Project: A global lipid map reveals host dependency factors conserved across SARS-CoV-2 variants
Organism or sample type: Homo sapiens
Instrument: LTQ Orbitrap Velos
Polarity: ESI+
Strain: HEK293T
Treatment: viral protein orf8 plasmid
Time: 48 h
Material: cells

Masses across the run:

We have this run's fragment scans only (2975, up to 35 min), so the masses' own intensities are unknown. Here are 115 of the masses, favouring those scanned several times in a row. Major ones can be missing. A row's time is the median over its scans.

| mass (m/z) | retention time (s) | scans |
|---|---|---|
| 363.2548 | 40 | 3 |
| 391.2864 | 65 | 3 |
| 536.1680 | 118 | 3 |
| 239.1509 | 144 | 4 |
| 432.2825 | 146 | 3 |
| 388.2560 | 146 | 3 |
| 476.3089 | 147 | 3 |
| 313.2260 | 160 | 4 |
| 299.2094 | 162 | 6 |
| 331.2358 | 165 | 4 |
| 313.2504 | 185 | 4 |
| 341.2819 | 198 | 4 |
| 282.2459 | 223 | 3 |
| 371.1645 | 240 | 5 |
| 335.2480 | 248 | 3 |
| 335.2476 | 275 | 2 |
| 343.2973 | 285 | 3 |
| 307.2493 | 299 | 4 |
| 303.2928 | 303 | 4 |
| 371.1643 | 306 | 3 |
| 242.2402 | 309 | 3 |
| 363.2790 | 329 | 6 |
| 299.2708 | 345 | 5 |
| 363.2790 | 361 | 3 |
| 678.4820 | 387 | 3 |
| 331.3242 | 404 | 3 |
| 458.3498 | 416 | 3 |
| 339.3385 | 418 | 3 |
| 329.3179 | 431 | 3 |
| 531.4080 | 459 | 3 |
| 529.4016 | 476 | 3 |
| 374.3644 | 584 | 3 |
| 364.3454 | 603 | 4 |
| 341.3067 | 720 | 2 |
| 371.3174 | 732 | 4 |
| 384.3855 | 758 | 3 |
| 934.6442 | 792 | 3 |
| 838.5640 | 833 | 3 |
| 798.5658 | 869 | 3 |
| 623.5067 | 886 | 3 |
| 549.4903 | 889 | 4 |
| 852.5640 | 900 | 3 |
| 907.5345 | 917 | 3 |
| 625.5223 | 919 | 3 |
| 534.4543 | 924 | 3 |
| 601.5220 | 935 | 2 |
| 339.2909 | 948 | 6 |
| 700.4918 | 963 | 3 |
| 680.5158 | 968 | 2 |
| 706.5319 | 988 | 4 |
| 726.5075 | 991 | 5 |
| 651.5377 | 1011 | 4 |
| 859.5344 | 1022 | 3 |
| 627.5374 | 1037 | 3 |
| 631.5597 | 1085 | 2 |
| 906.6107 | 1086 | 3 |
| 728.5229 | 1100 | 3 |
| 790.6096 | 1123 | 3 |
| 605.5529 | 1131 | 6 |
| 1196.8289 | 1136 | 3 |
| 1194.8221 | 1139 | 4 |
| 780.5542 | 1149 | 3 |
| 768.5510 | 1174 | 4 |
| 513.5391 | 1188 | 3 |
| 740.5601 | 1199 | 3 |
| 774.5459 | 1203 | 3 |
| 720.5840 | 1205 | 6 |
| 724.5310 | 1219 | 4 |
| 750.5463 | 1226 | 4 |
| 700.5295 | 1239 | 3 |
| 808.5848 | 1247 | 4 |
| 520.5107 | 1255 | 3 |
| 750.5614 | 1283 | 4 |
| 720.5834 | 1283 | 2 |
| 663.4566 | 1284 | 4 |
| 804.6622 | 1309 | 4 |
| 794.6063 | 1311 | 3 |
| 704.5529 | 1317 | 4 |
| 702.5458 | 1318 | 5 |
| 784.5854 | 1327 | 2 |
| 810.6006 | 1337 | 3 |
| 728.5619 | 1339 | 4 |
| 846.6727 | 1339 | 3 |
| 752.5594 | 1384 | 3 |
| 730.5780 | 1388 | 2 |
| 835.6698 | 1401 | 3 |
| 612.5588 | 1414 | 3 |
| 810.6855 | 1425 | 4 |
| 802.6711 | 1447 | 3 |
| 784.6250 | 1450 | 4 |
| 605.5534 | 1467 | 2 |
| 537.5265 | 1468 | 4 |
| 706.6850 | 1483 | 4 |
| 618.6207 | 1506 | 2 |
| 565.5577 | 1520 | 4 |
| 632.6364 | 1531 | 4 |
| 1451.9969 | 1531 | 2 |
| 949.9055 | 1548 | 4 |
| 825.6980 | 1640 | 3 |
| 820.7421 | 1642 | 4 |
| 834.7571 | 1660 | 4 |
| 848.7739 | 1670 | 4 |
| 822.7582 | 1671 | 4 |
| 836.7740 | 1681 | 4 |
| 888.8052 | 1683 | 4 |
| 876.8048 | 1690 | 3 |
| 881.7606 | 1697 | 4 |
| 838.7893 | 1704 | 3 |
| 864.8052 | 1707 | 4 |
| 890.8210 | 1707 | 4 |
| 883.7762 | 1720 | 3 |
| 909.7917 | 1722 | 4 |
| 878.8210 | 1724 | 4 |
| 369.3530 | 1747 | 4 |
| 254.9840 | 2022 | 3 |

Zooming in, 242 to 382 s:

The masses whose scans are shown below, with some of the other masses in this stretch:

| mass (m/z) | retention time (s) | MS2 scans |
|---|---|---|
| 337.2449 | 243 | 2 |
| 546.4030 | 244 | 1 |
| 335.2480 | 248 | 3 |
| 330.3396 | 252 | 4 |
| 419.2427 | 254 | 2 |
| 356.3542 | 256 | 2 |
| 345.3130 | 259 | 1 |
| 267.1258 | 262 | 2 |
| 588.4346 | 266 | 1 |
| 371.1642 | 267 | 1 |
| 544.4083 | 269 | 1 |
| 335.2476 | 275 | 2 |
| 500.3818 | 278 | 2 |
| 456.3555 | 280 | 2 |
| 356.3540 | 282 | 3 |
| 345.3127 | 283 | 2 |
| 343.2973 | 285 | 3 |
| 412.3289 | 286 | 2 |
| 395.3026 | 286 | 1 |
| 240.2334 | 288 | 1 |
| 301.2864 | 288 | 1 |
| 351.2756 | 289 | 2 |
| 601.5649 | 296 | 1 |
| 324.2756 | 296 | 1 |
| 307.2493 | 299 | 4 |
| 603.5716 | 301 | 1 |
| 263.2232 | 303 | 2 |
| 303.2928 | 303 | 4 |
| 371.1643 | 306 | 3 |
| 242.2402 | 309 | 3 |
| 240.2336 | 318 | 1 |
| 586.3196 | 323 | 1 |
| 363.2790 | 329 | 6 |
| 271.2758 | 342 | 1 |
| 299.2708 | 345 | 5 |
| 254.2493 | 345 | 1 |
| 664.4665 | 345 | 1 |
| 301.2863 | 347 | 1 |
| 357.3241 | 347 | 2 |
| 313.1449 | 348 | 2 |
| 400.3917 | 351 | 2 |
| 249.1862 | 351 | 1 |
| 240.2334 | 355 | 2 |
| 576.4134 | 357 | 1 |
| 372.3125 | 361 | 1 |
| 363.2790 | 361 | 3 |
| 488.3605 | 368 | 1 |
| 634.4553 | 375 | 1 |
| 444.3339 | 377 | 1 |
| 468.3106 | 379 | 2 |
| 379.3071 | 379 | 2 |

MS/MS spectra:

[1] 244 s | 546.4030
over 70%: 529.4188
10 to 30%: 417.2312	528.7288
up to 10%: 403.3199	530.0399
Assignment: Tentative composition C29H56NO8+. This scan alone may not settle the call. Much of the strong signal is not assigned to this ion.

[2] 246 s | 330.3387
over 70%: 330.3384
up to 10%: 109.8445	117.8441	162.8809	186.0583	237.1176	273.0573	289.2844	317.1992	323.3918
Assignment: Tentative composition C20H44NO2+. This scan alone may not settle the call.

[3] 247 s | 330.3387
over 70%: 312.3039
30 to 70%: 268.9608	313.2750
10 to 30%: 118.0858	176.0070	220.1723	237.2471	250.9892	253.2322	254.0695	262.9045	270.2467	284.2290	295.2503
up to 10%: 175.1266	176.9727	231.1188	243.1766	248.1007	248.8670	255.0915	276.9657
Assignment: Tentative composition C20H44NO2+. This scan alone may not settle the call. Much of the strong signal is not assigned to this ion.

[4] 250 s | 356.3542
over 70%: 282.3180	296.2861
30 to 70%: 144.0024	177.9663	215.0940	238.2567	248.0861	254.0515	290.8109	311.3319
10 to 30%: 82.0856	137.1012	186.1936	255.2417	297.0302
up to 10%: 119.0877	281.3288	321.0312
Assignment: Losses from the precursor: CH3NO to 311.3319. Tentative composition C22H46NO2+. Much of the strong signal is not assigned to this ion.

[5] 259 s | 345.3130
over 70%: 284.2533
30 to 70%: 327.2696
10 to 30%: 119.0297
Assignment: Tentative composition C19H41N2O3+. This scan alone may not settle the call. Much of the strong signal is not assigned to this ion.

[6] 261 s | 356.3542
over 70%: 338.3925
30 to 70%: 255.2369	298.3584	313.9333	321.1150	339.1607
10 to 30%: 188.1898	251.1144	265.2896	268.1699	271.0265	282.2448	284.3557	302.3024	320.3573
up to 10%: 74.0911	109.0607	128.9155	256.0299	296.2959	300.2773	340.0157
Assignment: Losses from the precursor: C3H9NO2 to 265.2896. Assigned ions: 296.2959 C19H38NO+, 265.2896 C19H37+. Tentative composition C22H46NO2+. Much of the strong signal is not assigned to this ion.

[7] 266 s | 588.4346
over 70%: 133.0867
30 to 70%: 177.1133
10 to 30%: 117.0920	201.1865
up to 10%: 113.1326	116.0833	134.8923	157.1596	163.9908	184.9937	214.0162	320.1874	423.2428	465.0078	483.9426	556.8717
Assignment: Fragments: 177.1133 C8H17O4+, 133.0867 C6H13O3+, 117.0920 C6H13O2+. [M+NH4]+ of C28H58O11; best candidate, uncertain: CCCCCCCCOCCOCCOCCOCCOCCOCCOCCOCCOCCOCCO. Class: Organooxygen compounds.
Candidates for C28H58O11 [M+NH4]+, with the chance of each: CCCCCCCCOCCOCCOCCOCCOCCOCCOCCOCCOCCOCCO 58% | CCCCC(CC)COCCOCCOCCOCCOCCOCCOCCOCCOCCOCCO 5% | other 37%

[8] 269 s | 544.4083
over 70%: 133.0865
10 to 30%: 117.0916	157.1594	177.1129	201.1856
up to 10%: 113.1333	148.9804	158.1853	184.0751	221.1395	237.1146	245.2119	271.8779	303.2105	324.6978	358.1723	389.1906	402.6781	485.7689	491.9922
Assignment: Peaks explained: 177.1129 C8H17O4+, 133.0865 C6H13O3+. [M+NH4]+ of C26H54O10; best candidate, uncertain: CCCCCCCCOCCOCCOCCOCCOCCOCCOCCOCCOCCO. Class: Organooxygen compounds.
Candidates for C26H54O10 [M+NH4]+, with the chance of each: CCCCCCCCOCCOCCOCCOCCOCCOCCOCCOCCOCCO 54% | CCCCC(CC)COCCOCCOCCOCCOCCOCCOCCOCCOCCO 6% | other 40%

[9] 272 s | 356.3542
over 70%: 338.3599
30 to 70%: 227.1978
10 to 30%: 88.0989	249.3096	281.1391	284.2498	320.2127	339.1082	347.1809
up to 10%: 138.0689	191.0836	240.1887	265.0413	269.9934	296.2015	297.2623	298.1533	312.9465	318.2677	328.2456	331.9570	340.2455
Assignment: Tentative composition C22H46NO2+. Much of the strong signal is not assigned to this ion.

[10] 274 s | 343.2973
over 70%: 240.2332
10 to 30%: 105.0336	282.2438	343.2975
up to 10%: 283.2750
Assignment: The ion is C19H39N2O3+.

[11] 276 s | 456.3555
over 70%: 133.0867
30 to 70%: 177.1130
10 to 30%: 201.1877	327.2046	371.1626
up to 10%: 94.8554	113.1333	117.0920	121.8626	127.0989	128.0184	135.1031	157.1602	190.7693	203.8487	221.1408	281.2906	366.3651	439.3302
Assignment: Low-mass fragments fit 133.0867 C6H13O3+, 117.0920 C6H13O2+, 113.1333 C8H17+. Possible markers: 133.0867 (polyethylene glycol unit). No confident formula. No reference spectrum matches.

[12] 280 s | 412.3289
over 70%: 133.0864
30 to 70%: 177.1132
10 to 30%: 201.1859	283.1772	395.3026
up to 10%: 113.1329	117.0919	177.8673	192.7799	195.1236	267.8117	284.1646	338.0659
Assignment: Losses from the precursor: NH3 to 395.3026. [M+NH4]+ of C20H42O7; best candidate, uncertain: CCCCCCCCOCCOCCOCCOCCOCCOCCO.
Candidates for C20H42O7 [M+NH4]+, with the chance of each: CCCCCCCCOCCOCCOCCOCCOCCOCCO 53% | other 47%

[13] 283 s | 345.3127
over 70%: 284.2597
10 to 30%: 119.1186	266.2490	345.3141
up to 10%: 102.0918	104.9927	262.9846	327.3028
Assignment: Tentative composition C19H41N2O3+.
Candidates for C19H40N2O3 [M+H]+, with the chance of each: C[N+](C)([O-])CCCNC(=O)CCCCCCCCCCCCCO (in silico) 13% | other 87%

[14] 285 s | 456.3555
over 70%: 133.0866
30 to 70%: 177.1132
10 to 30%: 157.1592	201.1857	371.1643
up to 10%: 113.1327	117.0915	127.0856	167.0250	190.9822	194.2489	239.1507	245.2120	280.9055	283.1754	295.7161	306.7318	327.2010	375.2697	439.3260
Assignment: Likely formula C22H46O8 ([M+NH4]+, ion C22H50NO8+).

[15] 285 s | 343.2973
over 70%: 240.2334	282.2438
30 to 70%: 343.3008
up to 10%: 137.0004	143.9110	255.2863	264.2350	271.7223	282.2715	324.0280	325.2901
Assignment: The ion is C19H39N2O3+.

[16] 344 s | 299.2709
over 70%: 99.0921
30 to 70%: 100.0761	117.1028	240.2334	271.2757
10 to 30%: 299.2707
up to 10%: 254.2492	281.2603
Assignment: Likely formula C17H34N2O2 ([M+H]+, ion C17H35N2O2+).
Candidates for C17H34N2O2 [M+H]+, with the chance of each: CCCCCCCCCCCC(=O)NCCCN(C)C=O (in silico) 8% | CCCCCCCCCCCC(=O)NCCCCNC=O (in silico) 3% | other 89%

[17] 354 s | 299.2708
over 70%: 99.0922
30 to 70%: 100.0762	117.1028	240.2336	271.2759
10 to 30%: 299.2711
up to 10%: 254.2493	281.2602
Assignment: Likely formula C17H34N2O2 ([M+H]+, ion C17H35N2O2+).
Candidates for C17H34N2O2 [M+H]+, with the chance of each: CCCCCCCCCCCC(=O)NCCCN(C)C=O (in silico) 8% | CCCCCCCCCCCC(=O)NCCCCNC=O (in silico) 3% | other 89%

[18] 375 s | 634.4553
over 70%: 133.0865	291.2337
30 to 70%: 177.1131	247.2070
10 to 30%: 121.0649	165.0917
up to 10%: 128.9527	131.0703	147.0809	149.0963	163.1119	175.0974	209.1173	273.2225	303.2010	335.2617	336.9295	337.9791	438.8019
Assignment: [M+NH4]+ of C33H60O10: Nonoxynol-9, CCCCCCCCCc1ccc(OCCOCCOCCOCCOCCOCCOCCOCCOCCO)cc1, or an isomer much like it. Class: Phenol ethers.
Candidates for C33H60O10 [M+NH4]+, with the chance of each: Nonoxynol-9, CCCCCCCCCc1ccc(OCCOCCOCCOCCOCCOCCOCCOCCOCCO)cc1 38% | CCC(C)CC(C)(CC)c1ccc(OCCOCCOCCOCCOCCOCCOCCOCCOCCO)cc1 6% | CCC(C)CCC(CC)c1ccc(OCCOCCOCCOCCOCCOCCOCCOCCOCCO)cc1 5% | CCCCCCC(C)(C)c1ccc(OCCOCCOCCOCCOCCOCCOCCOCCOCCO)cc1 4% | other 47%

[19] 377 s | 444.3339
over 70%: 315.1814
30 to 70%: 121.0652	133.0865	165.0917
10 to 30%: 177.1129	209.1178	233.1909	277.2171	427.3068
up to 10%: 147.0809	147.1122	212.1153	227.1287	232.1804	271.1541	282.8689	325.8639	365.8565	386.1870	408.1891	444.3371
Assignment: Losses from the precursor: NH3 to 427.3068. Likely CC(C)(C)CC(C)(C)c1ccc(OCCOCCOCCOCCOCCO)cc1 (C24H42O6, [M+NH4]+).
Candidates for C24H42O6 [M+NH4]+, with the chance of each: CC(C)(C)CC(C)(C)c1ccc(OCCOCCOCCOCCOCCO)cc1 71% | CCCCCC(C)(C)c1ccc(OCCOCCOCCOCCOCCO)cc1 4% | other 25%

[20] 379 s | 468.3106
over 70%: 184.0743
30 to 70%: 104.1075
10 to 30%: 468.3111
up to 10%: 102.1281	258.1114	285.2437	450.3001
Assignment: Fragments are those of a lysophosphatidylcholine. Mass fits LPC 14:0, C22H46NO7P, as [M+H]+. Branching and the place of the chain on the backbone are not determined.

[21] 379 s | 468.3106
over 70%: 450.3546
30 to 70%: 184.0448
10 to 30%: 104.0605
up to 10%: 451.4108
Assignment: Tentative composition C22H47NO7P+. Much of the strong signal is not assigned to this ion.

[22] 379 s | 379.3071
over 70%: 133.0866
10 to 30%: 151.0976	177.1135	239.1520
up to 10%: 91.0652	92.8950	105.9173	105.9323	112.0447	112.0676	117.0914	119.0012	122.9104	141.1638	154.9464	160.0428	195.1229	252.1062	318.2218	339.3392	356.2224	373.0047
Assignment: The ion is C20H43O6+. Another ion of the same compound would help confirm this.

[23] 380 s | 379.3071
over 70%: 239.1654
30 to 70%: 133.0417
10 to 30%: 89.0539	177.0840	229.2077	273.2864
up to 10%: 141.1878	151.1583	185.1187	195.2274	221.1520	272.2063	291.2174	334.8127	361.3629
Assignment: The ion is C20H43O6+. This scan alone may not settle the call. Much of the strong signal is not assigned to this ion.

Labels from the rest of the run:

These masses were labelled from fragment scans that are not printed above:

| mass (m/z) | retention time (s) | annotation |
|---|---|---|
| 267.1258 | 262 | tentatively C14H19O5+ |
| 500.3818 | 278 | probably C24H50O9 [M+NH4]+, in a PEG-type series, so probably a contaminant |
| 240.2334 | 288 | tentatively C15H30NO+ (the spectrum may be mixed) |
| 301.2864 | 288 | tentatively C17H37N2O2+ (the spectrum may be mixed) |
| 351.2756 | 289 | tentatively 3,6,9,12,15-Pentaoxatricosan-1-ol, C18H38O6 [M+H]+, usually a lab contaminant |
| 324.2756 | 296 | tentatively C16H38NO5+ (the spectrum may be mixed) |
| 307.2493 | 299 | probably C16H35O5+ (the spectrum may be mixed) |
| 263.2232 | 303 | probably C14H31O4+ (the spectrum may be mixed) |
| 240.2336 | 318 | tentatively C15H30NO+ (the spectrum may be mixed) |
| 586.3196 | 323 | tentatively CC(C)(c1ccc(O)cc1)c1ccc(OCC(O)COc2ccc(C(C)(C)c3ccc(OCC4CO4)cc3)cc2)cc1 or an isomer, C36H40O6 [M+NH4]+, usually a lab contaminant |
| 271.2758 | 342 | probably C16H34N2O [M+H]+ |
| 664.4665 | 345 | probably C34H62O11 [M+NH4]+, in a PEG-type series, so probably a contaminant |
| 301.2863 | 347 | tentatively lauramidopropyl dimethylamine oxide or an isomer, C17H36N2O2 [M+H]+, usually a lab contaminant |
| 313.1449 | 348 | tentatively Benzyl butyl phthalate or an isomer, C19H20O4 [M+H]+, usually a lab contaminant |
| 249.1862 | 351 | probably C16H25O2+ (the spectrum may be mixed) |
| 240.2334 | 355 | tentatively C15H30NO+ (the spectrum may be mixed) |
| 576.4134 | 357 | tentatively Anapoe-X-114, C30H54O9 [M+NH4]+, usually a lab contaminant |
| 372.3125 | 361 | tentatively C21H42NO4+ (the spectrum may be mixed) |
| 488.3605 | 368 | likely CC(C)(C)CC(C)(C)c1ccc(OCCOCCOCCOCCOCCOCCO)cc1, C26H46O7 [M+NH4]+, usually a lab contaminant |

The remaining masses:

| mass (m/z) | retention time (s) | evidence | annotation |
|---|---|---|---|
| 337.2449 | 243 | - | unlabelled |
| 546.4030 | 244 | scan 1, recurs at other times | tentatively C29H56NO8+ (the spectrum may be mixed) (perhaps background, or a peak's tail) |
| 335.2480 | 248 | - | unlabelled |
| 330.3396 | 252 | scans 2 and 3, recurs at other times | tentatively C20H44NO2+ (perhaps background, or a peak's tail) |
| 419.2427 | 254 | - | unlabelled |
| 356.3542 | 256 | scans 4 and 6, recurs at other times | tentatively C22H46NO2+ (the spectrum may be mixed) (perhaps background, or a peak's tail) |
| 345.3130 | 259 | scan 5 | tentatively C19H41N2O3+ (the spectrum may be mixed) |
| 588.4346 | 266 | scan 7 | tentatively CCCCCCCCOCCOCCOCCOCCOCCOCCOCCOCCOCCOCCO, C28H58O11 [M+NH4]+, usually a lab contaminant |
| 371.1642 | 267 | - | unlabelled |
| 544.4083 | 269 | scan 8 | tentatively CCCCCCCCOCCOCCOCCOCCOCCOCCOCCOCCOCCO, C26H54O10 [M+NH4]+, usually a lab contaminant |
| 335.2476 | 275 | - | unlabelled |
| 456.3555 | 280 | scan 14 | probably C22H46O8 [M+NH4]+, in a PEG-type series, so probably a contaminant |
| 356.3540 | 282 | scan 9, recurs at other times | tentatively C22H46NO2+ (the spectrum may be mixed) (perhaps background, or a peak's tail) |
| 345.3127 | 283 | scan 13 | tentatively C19H41N2O3+ |
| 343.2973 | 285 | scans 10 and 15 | C19H39N2O3+ |
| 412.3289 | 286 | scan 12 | tentatively CCCCCCCCOCCOCCOCCOCCOCCOCCO, C20H42O7 [M+NH4]+, usually a lab contaminant |
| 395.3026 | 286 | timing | probably [M+H]+ of the molecule that gives 412.3289 (tentatively CCCCCCCCOCCOCCOCCOCCOCCOCCO), usually a lab contaminant |
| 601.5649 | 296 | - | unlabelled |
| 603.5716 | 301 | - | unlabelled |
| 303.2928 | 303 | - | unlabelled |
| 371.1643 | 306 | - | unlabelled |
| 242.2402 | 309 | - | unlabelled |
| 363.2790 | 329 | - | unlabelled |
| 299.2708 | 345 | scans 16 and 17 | probably C17H34N2O2 [M+H]+ |
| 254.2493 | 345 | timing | probably [M+H-NH3]+ of the molecule that gives 271.2758 (C16H34N2O) |
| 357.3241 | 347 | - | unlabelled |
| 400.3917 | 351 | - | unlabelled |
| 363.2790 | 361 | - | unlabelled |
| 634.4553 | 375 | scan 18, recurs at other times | Nonoxynol-9 or an isomer, C33H60O10 [M+NH4]+, usually a lab contaminant (perhaps background, or a peak's tail) |
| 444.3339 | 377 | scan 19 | likely CC(C)(C)CC(C)(C)c1ccc(OCCOCCOCCOCCOCCO)cc1, C24H42O6 [M+NH4]+, usually a lab contaminant |
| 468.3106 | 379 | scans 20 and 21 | LPC 14:0, C22H46NO7P [M+H]+ |
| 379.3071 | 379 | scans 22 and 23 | probably C20H43O6+ |

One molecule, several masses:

- At 286 s, 2 masses probably come from one molecule, tentatively CCCCCCCCOCCOCCOCCOCCOCCOCCO (C20H42O7), usually a lab contaminant: 412.3289 [M+NH4]+ and 395.3026 [M+H]+.
- At 342 s, 2 masses probably come from one molecule, C16H34N2O: 271.2758 [M+H]+ and 254.2493 [M+H-NH3]+.